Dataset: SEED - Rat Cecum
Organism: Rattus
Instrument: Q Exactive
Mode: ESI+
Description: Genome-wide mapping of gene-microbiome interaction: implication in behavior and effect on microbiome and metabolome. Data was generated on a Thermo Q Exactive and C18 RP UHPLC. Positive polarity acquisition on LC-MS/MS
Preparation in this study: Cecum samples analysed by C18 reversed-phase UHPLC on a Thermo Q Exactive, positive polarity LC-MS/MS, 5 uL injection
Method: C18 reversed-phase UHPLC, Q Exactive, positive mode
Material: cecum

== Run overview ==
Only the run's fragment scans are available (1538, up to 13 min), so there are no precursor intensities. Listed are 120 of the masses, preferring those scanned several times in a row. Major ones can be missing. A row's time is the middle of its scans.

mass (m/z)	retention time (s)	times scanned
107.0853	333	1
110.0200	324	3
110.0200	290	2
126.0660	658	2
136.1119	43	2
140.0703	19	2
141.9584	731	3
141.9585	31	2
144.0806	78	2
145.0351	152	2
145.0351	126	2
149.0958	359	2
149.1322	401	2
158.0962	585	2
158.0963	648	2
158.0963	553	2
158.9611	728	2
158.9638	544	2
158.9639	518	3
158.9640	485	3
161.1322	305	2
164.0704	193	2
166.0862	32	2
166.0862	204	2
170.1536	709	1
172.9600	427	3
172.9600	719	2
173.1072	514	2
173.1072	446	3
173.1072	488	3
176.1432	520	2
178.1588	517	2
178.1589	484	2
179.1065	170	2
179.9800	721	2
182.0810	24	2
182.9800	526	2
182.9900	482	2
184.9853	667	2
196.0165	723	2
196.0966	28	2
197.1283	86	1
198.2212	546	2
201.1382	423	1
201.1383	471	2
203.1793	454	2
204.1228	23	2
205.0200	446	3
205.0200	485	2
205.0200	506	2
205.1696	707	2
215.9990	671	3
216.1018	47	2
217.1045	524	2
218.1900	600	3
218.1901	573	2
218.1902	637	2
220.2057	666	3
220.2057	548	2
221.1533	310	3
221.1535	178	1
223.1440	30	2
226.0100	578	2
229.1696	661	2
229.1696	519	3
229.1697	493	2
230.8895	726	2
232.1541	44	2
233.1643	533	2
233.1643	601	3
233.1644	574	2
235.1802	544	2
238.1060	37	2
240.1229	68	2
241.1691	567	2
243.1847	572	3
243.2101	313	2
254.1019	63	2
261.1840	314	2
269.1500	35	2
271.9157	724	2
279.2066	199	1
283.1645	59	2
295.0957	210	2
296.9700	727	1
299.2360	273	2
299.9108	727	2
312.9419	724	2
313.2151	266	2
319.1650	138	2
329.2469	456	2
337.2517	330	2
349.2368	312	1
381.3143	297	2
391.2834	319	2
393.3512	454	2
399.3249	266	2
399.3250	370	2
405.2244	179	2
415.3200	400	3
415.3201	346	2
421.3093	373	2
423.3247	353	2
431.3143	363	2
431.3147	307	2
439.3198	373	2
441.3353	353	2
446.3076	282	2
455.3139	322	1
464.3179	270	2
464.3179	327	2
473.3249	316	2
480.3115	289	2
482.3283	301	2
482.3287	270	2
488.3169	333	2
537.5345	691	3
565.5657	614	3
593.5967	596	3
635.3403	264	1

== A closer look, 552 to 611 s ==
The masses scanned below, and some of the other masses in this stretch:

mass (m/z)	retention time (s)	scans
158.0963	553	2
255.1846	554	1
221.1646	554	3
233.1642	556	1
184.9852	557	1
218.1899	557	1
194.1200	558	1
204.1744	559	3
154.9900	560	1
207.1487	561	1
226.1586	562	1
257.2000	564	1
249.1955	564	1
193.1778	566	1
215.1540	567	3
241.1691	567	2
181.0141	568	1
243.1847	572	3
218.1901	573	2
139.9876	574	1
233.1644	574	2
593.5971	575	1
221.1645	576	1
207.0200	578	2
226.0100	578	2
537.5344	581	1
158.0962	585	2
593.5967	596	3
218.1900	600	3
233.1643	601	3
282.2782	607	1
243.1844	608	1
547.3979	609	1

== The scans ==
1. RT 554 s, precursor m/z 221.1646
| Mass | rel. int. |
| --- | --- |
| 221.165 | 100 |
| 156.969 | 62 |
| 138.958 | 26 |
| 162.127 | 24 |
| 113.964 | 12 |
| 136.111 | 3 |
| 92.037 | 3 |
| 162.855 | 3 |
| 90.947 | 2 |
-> Likely inorganic or metal-containing ion. This scan alone may not settle the call.

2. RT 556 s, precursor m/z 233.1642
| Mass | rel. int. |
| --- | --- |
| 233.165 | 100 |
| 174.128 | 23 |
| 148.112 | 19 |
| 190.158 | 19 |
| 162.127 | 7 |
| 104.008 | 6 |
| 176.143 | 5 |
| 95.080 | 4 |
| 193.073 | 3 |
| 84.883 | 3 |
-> Composition C14H21N2O+; not identified further.
Peak assignments: 148.112 C10H14N+ loss of C4H7NO; 162.127 C11H16N+ loss of C3H5NO; 174.128 C12H16N+ loss of C2H5NO; 176.143 C12H18N+ loss of C2H3NO; 190.158 C13H20N+ loss of HNCO; 233.165 C14H21N2O+ (precursor)

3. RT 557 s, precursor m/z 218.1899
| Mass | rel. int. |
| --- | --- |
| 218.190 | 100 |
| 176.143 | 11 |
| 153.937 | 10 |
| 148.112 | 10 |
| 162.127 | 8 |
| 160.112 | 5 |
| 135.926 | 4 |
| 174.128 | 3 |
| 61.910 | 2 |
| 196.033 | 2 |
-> Best ion formula, uncertain: C15H24N+.
Peak assignments: 148.112 C10H14N+ loss of C5H10; 160.112 C11H14N+ loss of C4H10; 162.127 C11H16N+ loss of C4H8; 174.128 C12H16N+ loss of C3H8; 176.143 C12H18N+ loss of C3H6; 218.190 C15H24N+ (precursor)
Ranked candidates for C15H23N [M+H]+: 3,5,5,8,8-pentamethyl-6,7-dihydronaphthalen-2-amine, Cc1cc2c(cc1N)C(C)(C)CCC2(C)C, p=0.21; Myrmicarin 217, CCCc1c(CC)c2n3c1CCC3CCC2, p=0.15; other, p=0.64

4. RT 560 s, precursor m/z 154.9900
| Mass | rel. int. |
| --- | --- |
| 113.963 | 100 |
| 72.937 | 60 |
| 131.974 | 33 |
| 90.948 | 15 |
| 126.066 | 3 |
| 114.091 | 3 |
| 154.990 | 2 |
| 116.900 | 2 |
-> Likely inorganic or metal-containing ion.

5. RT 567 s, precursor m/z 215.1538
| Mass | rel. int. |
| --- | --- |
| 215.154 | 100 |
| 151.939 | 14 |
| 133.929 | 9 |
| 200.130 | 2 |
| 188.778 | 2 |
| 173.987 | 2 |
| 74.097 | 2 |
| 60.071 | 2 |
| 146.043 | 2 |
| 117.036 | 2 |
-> Composition C14H19N2+; not identified further. This ion alone may not settle the call.

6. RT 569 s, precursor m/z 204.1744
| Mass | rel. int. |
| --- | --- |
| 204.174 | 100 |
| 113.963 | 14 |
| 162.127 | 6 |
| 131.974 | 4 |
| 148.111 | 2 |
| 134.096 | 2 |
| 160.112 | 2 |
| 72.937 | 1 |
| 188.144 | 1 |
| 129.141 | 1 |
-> Best ion formula, uncertain: C14H22N+. This scan alone may not settle the call.

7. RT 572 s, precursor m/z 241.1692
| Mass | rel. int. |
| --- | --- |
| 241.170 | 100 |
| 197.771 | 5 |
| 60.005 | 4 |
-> Best ion formula, uncertain: C16H21N2+. This scan alone may not settle the call.

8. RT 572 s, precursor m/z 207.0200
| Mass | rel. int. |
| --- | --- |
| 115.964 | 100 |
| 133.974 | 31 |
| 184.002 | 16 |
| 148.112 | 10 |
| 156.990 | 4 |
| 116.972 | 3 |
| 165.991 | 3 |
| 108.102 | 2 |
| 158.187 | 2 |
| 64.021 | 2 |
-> Likely inorganic or metal-containing ion. This scan alone may not settle the call.

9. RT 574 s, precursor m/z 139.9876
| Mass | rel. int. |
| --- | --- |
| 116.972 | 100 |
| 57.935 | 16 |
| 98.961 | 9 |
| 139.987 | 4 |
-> Likely inorganic or metal-containing ion.

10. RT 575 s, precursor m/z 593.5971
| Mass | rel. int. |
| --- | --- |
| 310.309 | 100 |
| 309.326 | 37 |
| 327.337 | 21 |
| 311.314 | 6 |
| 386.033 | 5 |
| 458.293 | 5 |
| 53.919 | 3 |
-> Composition C38H77N2O2+; not identified further.

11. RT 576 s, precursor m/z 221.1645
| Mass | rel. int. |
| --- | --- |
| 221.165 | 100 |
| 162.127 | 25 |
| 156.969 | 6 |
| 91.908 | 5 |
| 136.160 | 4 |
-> Likely formula C13H20N2O ([M+H]+, ion C13H21N2O+).
Peak assignments: 162.127 C11H16N+ loss of C2H5NO; 221.165 C13H21N2O+ (precursor)
Ranked candidates for C13H20N2O [M+H]+: 3-(1-phenylpropan-2-ylamino)butanamide, CC(CC(N)=O)NC(C)Cc1ccccc1, p=0.08; CC(=O)NCCCCNCc1ccccc1 (in silico), p=0.03; other, p=0.89

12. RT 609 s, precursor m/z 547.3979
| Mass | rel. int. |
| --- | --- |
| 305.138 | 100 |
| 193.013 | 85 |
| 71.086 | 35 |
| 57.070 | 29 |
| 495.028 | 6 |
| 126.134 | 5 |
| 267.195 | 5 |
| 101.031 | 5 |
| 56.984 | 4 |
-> Composition C33H55O6+; not identified further.
Peak assignments: 57.070 C4H9+; 71.086 C5H11+; 193.013 C9H5O5+; 267.195 C16H27O3+; 305.138 C17H21O5+

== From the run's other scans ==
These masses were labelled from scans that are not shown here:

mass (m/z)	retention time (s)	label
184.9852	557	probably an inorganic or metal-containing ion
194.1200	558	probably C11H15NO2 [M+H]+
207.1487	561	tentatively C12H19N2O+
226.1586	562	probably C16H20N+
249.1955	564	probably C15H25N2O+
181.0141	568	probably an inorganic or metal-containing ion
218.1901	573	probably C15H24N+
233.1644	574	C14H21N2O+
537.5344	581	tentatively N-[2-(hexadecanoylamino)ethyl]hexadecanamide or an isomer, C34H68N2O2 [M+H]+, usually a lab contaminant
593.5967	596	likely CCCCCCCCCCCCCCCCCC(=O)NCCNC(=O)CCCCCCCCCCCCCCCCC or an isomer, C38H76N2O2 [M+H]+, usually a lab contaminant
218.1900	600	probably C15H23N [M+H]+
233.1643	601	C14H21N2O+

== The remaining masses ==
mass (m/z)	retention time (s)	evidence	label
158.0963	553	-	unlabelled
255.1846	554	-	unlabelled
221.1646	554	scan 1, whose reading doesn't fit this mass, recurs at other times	unlabelled (perhaps background, or a peak's tail)
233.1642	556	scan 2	C14H21N2O+
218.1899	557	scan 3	tentatively C15H24N+
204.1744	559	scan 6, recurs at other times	tentatively C14H22N+ (perhaps background, or a peak's tail)
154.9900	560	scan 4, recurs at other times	probably an inorganic or metal-containing ion (perhaps background, or a peak's tail)
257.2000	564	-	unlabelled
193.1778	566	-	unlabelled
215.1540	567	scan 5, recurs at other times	probably C14H19N2+ (perhaps background, or a peak's tail)
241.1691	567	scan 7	tentatively C16H21N2+
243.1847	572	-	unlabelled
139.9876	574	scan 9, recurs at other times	probably an inorganic or metal-containing ion (perhaps background, or a peak's tail)
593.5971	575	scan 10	probably C38H77N2O2+
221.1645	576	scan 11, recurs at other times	probably C13H20N2O [M+H]+ (perhaps background, or a peak's tail)
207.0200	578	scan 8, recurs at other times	probably an inorganic or metal-containing ion (perhaps background, or a peak's tail)
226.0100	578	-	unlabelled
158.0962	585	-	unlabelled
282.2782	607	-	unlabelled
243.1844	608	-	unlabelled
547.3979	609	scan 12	C33H55O6+